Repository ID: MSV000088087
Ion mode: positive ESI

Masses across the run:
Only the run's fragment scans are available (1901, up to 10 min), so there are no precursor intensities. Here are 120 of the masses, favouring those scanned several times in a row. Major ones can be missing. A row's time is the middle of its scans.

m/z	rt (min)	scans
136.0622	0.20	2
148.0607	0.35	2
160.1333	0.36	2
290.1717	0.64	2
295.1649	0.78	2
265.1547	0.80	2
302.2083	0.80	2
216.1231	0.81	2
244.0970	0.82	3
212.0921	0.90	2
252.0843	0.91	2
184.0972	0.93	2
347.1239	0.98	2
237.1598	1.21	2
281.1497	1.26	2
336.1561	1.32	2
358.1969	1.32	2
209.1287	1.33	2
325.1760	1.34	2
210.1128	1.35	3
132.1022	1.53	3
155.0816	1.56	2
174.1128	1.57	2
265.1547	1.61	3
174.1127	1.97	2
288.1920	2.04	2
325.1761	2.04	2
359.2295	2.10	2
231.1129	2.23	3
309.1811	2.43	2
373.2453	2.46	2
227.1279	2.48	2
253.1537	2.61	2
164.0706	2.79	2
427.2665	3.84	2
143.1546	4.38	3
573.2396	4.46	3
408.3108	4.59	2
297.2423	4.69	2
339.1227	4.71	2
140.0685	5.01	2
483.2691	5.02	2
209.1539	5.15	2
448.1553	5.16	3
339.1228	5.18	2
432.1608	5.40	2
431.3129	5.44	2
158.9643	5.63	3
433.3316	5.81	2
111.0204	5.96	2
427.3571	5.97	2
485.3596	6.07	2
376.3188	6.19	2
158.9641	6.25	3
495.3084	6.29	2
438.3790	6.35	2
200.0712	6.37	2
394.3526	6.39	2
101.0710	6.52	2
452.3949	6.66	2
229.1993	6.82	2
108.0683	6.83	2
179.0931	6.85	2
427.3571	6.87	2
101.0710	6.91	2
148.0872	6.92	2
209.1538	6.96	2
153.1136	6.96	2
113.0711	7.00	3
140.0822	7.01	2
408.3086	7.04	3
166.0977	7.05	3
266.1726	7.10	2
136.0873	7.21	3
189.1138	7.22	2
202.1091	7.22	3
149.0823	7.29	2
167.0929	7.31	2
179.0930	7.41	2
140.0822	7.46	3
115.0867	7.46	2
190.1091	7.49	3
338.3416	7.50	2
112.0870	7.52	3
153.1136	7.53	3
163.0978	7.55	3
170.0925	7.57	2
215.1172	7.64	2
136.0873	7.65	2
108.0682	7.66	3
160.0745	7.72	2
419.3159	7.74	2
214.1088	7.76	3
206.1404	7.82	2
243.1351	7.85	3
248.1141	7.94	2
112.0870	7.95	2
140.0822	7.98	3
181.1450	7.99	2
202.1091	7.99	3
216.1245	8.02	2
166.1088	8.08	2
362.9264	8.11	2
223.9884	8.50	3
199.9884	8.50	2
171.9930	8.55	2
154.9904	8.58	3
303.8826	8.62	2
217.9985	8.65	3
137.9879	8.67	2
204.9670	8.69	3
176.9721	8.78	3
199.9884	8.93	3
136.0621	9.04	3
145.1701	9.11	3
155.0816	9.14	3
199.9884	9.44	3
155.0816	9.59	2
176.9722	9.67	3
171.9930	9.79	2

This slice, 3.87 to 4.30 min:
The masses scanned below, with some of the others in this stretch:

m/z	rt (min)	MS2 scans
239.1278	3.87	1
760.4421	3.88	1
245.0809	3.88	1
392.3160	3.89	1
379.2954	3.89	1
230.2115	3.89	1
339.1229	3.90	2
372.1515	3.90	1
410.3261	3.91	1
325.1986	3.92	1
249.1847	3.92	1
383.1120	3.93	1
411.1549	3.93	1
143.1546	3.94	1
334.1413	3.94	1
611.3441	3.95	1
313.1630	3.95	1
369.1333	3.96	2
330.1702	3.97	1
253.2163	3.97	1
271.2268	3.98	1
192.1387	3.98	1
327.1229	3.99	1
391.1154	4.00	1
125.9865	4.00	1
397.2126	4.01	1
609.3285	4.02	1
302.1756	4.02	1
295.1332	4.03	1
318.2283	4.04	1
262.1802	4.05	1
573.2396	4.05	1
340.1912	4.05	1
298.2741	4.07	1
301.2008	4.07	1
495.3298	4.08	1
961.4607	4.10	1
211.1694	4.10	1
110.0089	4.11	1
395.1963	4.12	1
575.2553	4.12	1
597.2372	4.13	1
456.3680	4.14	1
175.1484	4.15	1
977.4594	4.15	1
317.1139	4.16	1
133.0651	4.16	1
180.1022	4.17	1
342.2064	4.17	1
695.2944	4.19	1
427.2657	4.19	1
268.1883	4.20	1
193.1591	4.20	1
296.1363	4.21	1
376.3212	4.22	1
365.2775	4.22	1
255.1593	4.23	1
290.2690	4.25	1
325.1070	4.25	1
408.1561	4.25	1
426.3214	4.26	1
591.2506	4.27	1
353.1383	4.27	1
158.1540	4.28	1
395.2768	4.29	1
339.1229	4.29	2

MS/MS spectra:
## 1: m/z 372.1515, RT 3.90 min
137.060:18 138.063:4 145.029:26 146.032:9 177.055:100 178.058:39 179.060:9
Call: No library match. No confident formula. Low-mass fragments fit 137.060 C8H9O2+.

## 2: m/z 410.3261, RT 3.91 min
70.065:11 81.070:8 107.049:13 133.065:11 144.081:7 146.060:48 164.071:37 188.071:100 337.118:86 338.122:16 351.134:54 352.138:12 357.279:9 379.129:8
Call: Ion formula probably C24H44NO4+.

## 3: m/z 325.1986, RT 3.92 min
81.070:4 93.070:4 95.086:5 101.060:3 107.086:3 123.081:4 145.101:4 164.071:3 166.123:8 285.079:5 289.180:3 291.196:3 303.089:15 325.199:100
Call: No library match. No confident formula. Low-mass fragments fit 166.123 C10H16NO+, 145.101 C11H13+, 123.081 C8H11O+, 107.086 C8H11+, 101.060 C5H9O2+, 95.086 C7H11+, 93.070 C7H9+, 81.070 C6H9+.

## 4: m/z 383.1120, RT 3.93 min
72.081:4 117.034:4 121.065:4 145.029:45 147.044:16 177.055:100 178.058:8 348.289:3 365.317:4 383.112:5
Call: Ion formula probably C21H19O7+.
Fragment ions:
m/z 121.065 C8H9O+
m/z 145.029 C9H5O2+
m/z 147.044 C9H7O2+
m/z 177.055 C10H9O3+
m/z 383.112 C21H19O7+ (precursor)

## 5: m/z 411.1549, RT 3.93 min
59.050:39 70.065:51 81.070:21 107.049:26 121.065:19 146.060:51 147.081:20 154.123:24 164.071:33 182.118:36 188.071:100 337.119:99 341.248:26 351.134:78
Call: Ion formula probably C22H23N2O6+.
Fragment ions:
m/z 59.050 C3H7O+
m/z 70.065 C4H8N+
m/z 81.070 C6H9+
m/z 107.049 C7H7O+
m/z 121.065 C8H9O+
m/z 146.060 C9H8NO+
m/z 147.081 C10H11O+
m/z 154.123 C9H16NO+
m/z 164.071 C9H10NO2+
m/z 182.118 C10H16NO2+
m/z 188.071 C11H10NO2+
m/z 337.119 C19H17N2O4+ (C3H6O2 lost)
m/z 351.134 C20H19N2O4+ (C2H4O2 lost)

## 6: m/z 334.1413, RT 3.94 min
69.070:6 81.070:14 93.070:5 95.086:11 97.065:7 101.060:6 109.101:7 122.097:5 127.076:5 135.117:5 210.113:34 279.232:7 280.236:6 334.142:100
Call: Ion formula C19H21NNaO3+; adduct and structure open. Another ion of the same compound would help confirm this.
Fragment ions:
m/z 69.070 C5H9+
m/z 81.070 C6H9+
m/z 93.070 C7H9+
m/z 95.086 C7H11+
m/z 97.065 C6H9O+
m/z 101.060 C5H9O2+
m/z 109.101 C8H13+
m/z 122.097 C8H12N+
m/z 127.076 C7H11O2+
m/z 135.117 C10H15+
m/z 210.113 C11H16NO3+
m/z 334.142 C19H21NNaO3+ (precursor)

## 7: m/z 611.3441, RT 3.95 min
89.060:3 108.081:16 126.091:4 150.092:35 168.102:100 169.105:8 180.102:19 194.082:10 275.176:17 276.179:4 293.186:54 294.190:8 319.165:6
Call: Ion formula probably C33H47N4O7+. Likely class: Tetrapyrroles and derivatives.
Fragment ions:
m/z 108.081 C7H10N+
m/z 126.091 C7H12NO+
m/z 150.092 C9H12NO+
m/z 168.102 C9H14NO2+
m/z 180.102 C10H14NO2+
m/z 194.082 C10H12NO3+
m/z 275.176 C16H23N2O2+
m/z 293.186 C16H25N2O3+
m/z 319.165 C17H23N2O4+

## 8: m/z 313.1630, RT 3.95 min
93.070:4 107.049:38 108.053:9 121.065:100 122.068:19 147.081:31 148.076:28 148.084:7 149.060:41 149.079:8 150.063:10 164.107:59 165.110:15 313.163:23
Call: Ion formula probably C19H22NO3+. The selected precursor is its M+1 isotope peak.

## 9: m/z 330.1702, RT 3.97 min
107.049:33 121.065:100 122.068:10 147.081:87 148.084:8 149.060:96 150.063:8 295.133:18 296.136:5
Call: Likely formula C19H20O4 ([M+NH4]+, ion C19H24NO4+).
Fragment ions:
m/z 107.049 C7H7O+
m/z 121.065 C8H9O+
m/z 147.081 C10H11O+
m/z 149.060 C9H9O2+
m/z 295.133 C19H19O3+ (H2O + NH3 lost)
Candidates for C19H20O4 [M+NH4]+, with the chance of each:
O=C(CCc1cccc(O)c1)CC(=O)CCc1cccc(O)c1 (in silico), p=21%
other, p=79%

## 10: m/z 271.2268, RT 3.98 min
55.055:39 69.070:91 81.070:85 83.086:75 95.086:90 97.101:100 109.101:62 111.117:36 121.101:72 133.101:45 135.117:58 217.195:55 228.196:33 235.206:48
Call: Ion formula C16H31O3+; adduct and structure open. Likely class: Fatty Acyls.
Fragment ions:
m/z 55.055 C4H7+
m/z 69.070 C5H9+
m/z 81.070 C6H9+
m/z 83.086 C6H11+
m/z 95.086 C7H11+
m/z 97.101 C7H13+
m/z 109.101 C8H13+
m/z 111.117 C8H15+
m/z 121.101 C9H13+
m/z 133.101 C10H13+
m/z 135.117 C10H15+
m/z 217.195 C16H25+ (3 H2O lost)
m/z 235.206 C16H27O+ (2 H2O lost)

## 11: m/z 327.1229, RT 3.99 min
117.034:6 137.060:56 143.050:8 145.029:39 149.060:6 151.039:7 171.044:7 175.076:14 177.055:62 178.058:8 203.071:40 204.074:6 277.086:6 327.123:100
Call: Ion formula C19H19O5+; adduct and structure open. Likely class: Cinnamic acids and derivatives.
Fragment ions:
m/z 117.034 C8H5O+
m/z 137.060 C8H9O2+
m/z 143.050 C10H7O+
m/z 145.029 C9H5O2+
m/z 149.060 C9H9O2+
m/z 151.039 C8H7O3+
m/z 171.044 C11H7O2+
m/z 175.076 C11H11O2+
m/z 177.055 C10H9O3+
m/z 203.071 C12H11O3+
m/z 277.086 C18H13O3+
m/z 327.123 C19H19O5+ (precursor)

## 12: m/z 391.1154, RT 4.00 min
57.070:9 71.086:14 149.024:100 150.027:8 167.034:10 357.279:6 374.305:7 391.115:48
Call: Likely formula C21H20O6 ([M+Na]+, ion C21H20NaO6+).
Fragment ions:
m/z 57.070 C4H9+
m/z 71.086 C5H11+
m/z 149.024 C8H5O3+
m/z 167.034 C8H7O4+
m/z 391.115 C21H20NaO6+ (precursor)
Candidates for C21H20O6 [M+Na]+, with the chance of each:
curcumin, COc1cc(C=CC(=O)CC(=O)C=Cc2ccc(O)c(OC)c2)ccc1O, p=18%
other, p=82%

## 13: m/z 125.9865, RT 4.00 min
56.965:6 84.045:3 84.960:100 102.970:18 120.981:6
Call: Reads as calcium adduct ion (CaC3H4NO2+).

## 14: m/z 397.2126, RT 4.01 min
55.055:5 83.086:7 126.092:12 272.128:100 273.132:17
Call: Ion formula probably C23H29N2O4+.
Fragment ions:
m/z 55.055 C4H7+
m/z 83.086 C6H11+
m/z 126.092 C7H12NO+
m/z 272.128 C16H18NO3+

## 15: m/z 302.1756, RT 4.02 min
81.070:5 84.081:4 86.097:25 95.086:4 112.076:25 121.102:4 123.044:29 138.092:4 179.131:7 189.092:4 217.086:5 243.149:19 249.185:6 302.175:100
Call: Likely formula C18H23NO3 ([M+H]+, ion C18H24NO3+).
Fragment ions:
m/z 81.070 C6H9+
m/z 84.081 C5H10N+
m/z 86.097 C5H12N+
m/z 95.086 C7H11+
m/z 112.076 C6H10NO+
m/z 121.102 C9H13+
m/z 123.044 C7H7O2+
m/z 138.092 C8H12NO+
m/z 179.131 C11H17NO+•
m/z 189.092 C12H13O2+
m/z 217.086 C13H13O3+ (C5H11N lost)
m/z 302.175 C18H24NO3+ (precursor)
Candidates for C18H23NO3 [M+H]+, with the chance of each:
O=C(C=CC=CCCc1ccc(O)c(O)c1)N1CCCCC1 (in silico), p=22%
other, p=78%

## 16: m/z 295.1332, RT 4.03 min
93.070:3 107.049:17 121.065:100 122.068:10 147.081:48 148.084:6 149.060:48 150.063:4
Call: Comes out with scan 9, and together they fit one molecule, C19H20O4, as [M+NH4]+ there and [M+H-H2O]+ here. That would make the ion C19H19O3+.
Fragment ions:
m/z 107.049 C7H7O+
m/z 121.065 C8H9O+
m/z 147.081 C10H11O+
m/z 149.060 C9H9O2+

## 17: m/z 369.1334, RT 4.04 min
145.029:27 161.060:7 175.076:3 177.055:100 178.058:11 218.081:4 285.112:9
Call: [M+H]+ of C21H20O6, probably curcumin, COc1cc(C=CC(=O)CC(=O)C=Cc2ccc(O)c(OC)c2)ccc1O.
Fragment ions:
m/z 145.029 C9H5O2+
m/z 161.060 C10H9O2+
m/z 177.055 C10H9O3+ feruloyl acylium
m/z 285.112 C17H17O4+ (C4H4O2 lost)
Candidates for C21H20O6 [M+H]+, with the chance of each:
curcumin, COc1cc(C=CC(=O)CC(=O)C=Cc2ccc(O)c(OC)c2)ccc1O, p=85%
other, p=15%

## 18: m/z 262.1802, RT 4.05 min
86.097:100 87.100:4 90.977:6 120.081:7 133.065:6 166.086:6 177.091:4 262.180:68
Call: Likely formula C16H23NO2 ([M+H]+, ion C16H24NO2+).
Fragment ions:
m/z 86.097 C5H12N+
m/z 120.081 C8H10N+
m/z 133.065 C9H9O+
m/z 166.086 C9H12NO2+ (C7H12 lost)
m/z 177.091 C11H13O2+ (C5H11N lost)
m/z 262.180 C16H24NO2+ (precursor)
Candidates for C16H23NO2 [M+H]+, with the chance of each:
O=C(CCCCc1ccc(O)cc1)N1CCCCC1 (in silico), p=15%
5-(2-hydroxyphenyl)-1-piperidin-1-ylpentan-1-one, O=C(CCCCc1ccccc1O)N1CCCCC1, p=3%
other, p=82%

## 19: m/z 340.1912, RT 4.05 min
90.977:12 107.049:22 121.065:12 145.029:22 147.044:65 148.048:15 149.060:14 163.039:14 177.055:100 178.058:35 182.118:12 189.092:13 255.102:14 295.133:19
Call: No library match. No confident formula. Neutral losses: C2H7N to 295.133. Low-mass fragments fit 121.065 C8H9O+, 107.049 C7H7O+.

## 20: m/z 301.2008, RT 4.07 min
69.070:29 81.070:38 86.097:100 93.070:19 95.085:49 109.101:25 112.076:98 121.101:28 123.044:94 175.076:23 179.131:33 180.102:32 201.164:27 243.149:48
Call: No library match. No confident formula. Low-mass fragments fit 121.101 C9H13+, 112.076 C6H10NO+, 109.101 C8H13+, 95.085 C7H11+, 93.070 C7H9+, 86.097 C5H12N+, 81.070 C6H9+, 69.070 C5H9+. Commonly read as 86.097 (leucine or isoleucine immonium), though other structures fit.

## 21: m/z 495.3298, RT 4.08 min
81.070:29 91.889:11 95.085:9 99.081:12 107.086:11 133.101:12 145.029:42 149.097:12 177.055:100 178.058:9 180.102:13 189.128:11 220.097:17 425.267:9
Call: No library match. No confident formula. Low-mass fragments fit 149.097 C10H13O+, 133.101 C10H13+, 107.086 C8H11+, 99.081 C6H11O+, 95.085 C7H11+, 81.070 C6H9+.

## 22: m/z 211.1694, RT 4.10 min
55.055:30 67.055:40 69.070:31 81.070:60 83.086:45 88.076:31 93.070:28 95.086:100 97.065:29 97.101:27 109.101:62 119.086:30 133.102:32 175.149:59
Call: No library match. No confident formula. Neutral losses: 2 H2O to 175.149. Low-mass fragments fit 109.101 C8H13+, 97.101 C7H13+, 97.065 C6H9O+, 95.086 C7H11+, 93.070 C7H9+, 83.086 C6H11+, 81.070 C6H9+, 69.070 C5H9+, 67.055 C5H7+, 55.055 C4H7+.

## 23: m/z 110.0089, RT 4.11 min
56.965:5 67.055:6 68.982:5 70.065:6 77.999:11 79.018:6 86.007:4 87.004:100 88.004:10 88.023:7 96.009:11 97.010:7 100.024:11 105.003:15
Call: Reads as magnesium adduct ion (MgC3H4NO2+).

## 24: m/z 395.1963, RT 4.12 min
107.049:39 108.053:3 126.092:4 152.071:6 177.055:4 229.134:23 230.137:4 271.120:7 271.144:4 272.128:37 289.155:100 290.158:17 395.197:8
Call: Likely formula C23H26N2O4 ([M+H]+, ion C23H27N2O4+).
Fragment ions:
m/z 107.049 C7H7O+
m/z 152.071 C8H10NO2+
m/z 177.055 C10H9O3+
m/z 229.134 C14H17N2O+
m/z 272.128 C16H18NO3+
m/z 289.155 C16H21N2O3+
m/z 395.197 C23H27N2O4+ (precursor)

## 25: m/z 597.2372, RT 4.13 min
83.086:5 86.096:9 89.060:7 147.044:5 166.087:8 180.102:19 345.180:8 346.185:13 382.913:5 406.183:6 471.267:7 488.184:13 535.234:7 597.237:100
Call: [M+Na]+ of C33H35FN2O6, probably para-Hydroxyatorvastatin, CC(C)c1c(C(=O)Nc2ccc(O)cc2)c(-c2ccccc2)c(-c2ccc(F)cc2)n1CCC(O)CC(O)CC(=O)O. Likely class: Pyrroles. Another ion of the same compound would help confirm this.
Fragment ions:
m/z 83.086 C6H11+
m/z 86.096 C5H12N+
m/z 147.044 C9H7O2+
m/z 346.185 C23H23FN2+•
m/z 406.183 C25H25FNO3+
m/z 597.237 C33H35FN2NaO6+ (precursor)

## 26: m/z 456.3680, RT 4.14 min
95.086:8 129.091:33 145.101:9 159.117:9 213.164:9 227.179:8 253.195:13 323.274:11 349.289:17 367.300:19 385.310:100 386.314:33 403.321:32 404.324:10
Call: Tentatively CC(O)C(O)CCC(C)C1CCC2C3C(O)CC4CC(O)CCC4(C)C3CC(O)C12C or a related isomer (C26H46O5, [M+NH4]+). Likely class: Steroids and steroid derivatives.
Fragment ions:
m/z 95.086 C7H11+
m/z 129.091 C7H13O2+
m/z 145.101 C11H13+
m/z 159.117 C12H15+
m/z 213.164 C16H21+
m/z 227.179 C17H23+
m/z 323.274 C24H35+
m/z 367.300 C26H39O+
m/z 385.310 C26H41O2+
m/z 403.321 C26H43O3+ (2 H2O + NH3 lost)
Candidates for C26H46O5 [M+NH4]+, with the chance of each:
CC(O)C(O)CCC(C)C1CCC2C3C(O)CC4CC(O)CCC4(C)C3CC(O)C12C, p=22%
CC(CCC(O)CCO)C1CCC2C3C(O)CC4CC(O)CCC4(C)C3CC(O)C12C, p=13%
other, p=65%

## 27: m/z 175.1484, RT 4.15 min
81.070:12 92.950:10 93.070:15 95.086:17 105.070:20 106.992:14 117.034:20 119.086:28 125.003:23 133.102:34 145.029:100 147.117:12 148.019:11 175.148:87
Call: Ion formula C13H19+; adduct and structure open. Possibly formed in the source.

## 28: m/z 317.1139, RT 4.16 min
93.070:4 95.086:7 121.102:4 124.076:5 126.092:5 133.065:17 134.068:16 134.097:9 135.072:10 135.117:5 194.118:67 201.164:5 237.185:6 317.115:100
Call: Ion formula probably C19H18NaO3+. Another ion of the same compound would help confirm this.

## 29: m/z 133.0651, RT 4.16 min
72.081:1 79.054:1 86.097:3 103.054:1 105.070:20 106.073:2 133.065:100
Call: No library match. No confident formula. Neutral losses: CO to 105.070. Low-mass fragments fit 105.070 C8H9+, 86.097 C5H12N+.

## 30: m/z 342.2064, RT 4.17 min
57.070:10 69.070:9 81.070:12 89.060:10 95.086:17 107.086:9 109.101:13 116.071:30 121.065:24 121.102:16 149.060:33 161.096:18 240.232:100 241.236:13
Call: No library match. No confident formula. Low-mass fragments fit 121.102 C9H13+, 121.065 C8H9O+, 116.071 C5H10NO2+, 109.101 C8H13+, 107.086 C8H11+, 95.086 C7H11+, 89.060 C4H9O2+, 81.070 C6H9+, 69.070 C5H9+, 57.070 C4H9+.

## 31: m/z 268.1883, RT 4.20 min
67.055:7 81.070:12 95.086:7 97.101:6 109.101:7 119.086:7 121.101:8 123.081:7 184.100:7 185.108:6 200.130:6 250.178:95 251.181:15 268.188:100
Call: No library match. Ranked ion formulas (unconfirmed): C13H27NNaO3+, score 0.27. Neutral losses: H2O to 250.178. Low-mass fragments fit 97.101 C7H13+, 67.055 C5H7+.

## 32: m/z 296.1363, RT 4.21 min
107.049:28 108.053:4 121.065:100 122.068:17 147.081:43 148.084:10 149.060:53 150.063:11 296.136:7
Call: Ion formula C19H19O3+; adduct and structure open. The selected precursor is its M+1 isotope peak.

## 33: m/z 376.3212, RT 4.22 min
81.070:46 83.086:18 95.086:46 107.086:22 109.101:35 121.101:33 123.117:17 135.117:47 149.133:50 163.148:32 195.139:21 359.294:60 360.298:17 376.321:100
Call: Ion formula C24H42NO2+; adduct and structure open. Likely class: Steroids and steroid derivatives.
Fragment ions:
m/z 81.070 C6H9+
m/z 83.086 C6H11+
m/z 95.086 C7H11+
m/z 107.086 C8H11+
m/z 109.101 C8H13+
m/z 121.101 C9H13+
m/z 123.117 C9H15+
m/z 135.117 C10H15+
m/z 149.133 C11H17+
m/z 163.148 C12H19+
m/z 195.139 C12H19O2+
m/z 359.294 C24H39O2+ (NH3 lost)
m/z 376.321 C24H42NO2+ (precursor)

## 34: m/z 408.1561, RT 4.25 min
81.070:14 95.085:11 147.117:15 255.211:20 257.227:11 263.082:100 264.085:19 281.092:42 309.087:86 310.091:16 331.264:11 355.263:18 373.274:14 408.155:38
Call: Likely formula C22H21N3O5 ([M+H]+, ion C22H22N3O5+).
Fragment ions:
m/z 81.070 C6H9+
m/z 95.085 C7H11+
m/z 147.117 C11H15+
m/z 263.082 C16H11N2O2+
m/z 281.092 C16H13N2O3+
m/z 309.087 C17H13N2O4+ (C5H9NO lost)
m/z 408.155 C22H22N3O5+ (precursor)

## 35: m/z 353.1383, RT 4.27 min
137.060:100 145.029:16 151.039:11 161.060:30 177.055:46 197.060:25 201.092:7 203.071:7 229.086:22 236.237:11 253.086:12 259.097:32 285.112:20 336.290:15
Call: Tentatively 1,7-bis(4-hydroxy-3-methoxyphenyl)-1,4,6-heptatrien-3-one, COc1cc(C=CC=CC(=O)C=Cc2ccc(O)c(OC)c2)ccc1O or a related isomer (C21H20O5, [M+H]+).
Fragment ions:
m/z 137.060 C8H9O2+
m/z 145.029 C9H5O2+
m/z 151.039 C8H7O3+
m/z 161.060 C10H9O2+
m/z 177.055 C10H9O3+
m/z 197.060 C13H9O2+
m/z 201.092 C13H13O2+
m/z 203.071 C12H11O3+
m/z 229.086 C14H13O3+
m/z 253.086 C16H13O3+
m/z 259.097 C15H15O4+ (C6H6O lost)
m/z 285.112 C17H17O4+ (C4H4O lost)
Candidates for C21H20O5 [M+H]+, with the chance of each:
1,7-bis(4-hydroxy-3-methoxyphenyl)-1,4,6-heptatrien-3-one, COc1cc(C=CC=CC(=O)C=Cc2ccc(O)c(OC)c2)ccc1O, p=37%
COc1cc(C=CC(O)=CC(=O)C=Cc2ccc(O)c(C)c2)ccc1O, p=4%
7,7-bis(4-hydroxy-3-methoxyphenyl)hepta-1,4,6-trien-3-one, C=CC(=O)C=CC=C(c1ccc(O)c(OC)c1)c1ccc(O)c(OC)c1, p=4%
other, p=55%

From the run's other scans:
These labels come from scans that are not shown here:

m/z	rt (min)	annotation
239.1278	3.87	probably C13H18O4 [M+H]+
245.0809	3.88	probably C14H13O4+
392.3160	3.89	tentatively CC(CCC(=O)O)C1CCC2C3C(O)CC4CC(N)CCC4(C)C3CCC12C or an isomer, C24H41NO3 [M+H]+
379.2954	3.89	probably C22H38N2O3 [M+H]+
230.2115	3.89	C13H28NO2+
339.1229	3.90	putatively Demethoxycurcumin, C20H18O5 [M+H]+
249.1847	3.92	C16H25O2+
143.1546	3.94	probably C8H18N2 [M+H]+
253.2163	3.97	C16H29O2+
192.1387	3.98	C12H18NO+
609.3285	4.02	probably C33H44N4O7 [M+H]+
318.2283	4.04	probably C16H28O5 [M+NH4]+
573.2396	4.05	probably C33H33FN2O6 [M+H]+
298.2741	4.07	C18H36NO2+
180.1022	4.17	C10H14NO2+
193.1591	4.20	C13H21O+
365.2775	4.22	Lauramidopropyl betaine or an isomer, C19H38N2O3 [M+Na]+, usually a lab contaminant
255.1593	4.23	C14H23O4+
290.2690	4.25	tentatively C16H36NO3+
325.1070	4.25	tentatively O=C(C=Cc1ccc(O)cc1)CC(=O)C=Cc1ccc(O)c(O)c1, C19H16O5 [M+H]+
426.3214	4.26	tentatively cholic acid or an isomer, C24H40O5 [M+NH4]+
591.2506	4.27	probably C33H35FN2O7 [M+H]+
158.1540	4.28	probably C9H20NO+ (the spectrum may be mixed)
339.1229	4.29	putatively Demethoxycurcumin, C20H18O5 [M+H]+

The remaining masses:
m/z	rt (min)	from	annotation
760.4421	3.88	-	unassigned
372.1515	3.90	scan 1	unassigned
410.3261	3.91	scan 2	tentatively C24H44NO4+
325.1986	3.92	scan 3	unassigned
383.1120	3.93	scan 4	tentatively C21H19O7+
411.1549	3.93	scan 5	tentatively C22H23N2O6+
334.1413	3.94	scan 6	probably C19H21NNaO3+
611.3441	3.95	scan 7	tentatively C33H47N4O7+
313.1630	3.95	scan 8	perhaps an isotope peak of C19H22NO3+
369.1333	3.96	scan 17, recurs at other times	likely curcumin, C21H20O6 [M+H]+ (perhaps background, or a peak's tail)
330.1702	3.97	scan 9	probably C19H20O4 [M+NH4]+
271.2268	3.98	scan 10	C16H31O3+
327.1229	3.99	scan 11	C19H19O5+
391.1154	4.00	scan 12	probably C21H20O6 [M+Na]+
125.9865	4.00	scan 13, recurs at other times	probably a calcium adduct ion (perhaps background, or a peak's tail)
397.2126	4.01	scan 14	tentatively C23H29N2O4+
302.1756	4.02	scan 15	probably C18H23NO3 [M+H]+
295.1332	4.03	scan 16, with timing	probably [M+H-H2O]+ of the molecule that gives 330.1702 (C19H20O4)
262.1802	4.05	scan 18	probably C16H23NO2 [M+H]+
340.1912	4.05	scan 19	unassigned
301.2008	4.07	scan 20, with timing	probably [M+H]+ of the molecule that gives 318.2283 (C16H28O5)
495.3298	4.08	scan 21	unassigned
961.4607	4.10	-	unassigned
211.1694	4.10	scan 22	unassigned
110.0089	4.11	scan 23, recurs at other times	probably a magnesium adduct ion (perhaps background, or a peak's tail)
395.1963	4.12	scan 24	probably C23H26N2O4 [M+H]+
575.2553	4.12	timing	probably [M+H]+ of the molecule that gives 597.2372 (likely para-Hydroxyatorvastatin)
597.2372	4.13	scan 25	likely para-Hydroxyatorvastatin, C33H35FN2O6 [M+Na]+
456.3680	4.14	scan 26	tentatively CC(O)C(O)CCC(C)C1CCC2C3C(O)CC4CC(O)CCC4(C)C3CC(O)C12C or an isomer, C26H46O5 [M+NH4]+
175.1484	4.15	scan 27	probably C13H19+
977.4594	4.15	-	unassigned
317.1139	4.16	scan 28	tentatively C19H18NaO3+
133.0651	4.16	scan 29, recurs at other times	unassigned (perhaps background, or a peak's tail)
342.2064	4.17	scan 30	unassigned
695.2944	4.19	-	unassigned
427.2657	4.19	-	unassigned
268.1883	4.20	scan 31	unassigned
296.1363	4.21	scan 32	perhaps an isotope peak of C19H19O3+
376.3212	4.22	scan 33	C24H42NO2+
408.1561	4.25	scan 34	probably C22H21N3O5 [M+H]+
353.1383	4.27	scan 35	tentatively 1,7-bis(4-hydroxy-3-methoxyphenyl)-1,4,6-heptatrien-3-one or an isomer, C21H20O5 [M+H]+
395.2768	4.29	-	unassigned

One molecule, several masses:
- At 3.97 min, 2 masses probably come from one molecule, C19H20O4: 330.1702 [M+NH4]+ and 295.1332 [M+H-H2O]+.
- At 4.04 min, 2 masses probably come from one molecule, C16H28O5: 318.2283 [M+NH4]+ and 301.2008 [M+H]+.
- At 4.13 min, 2 masses probably come from one molecule, likely para-Hydroxyatorvastatin (C33H35FN2O6): 597.2372 [M+Na]+ and 575.2553 [M+H]+.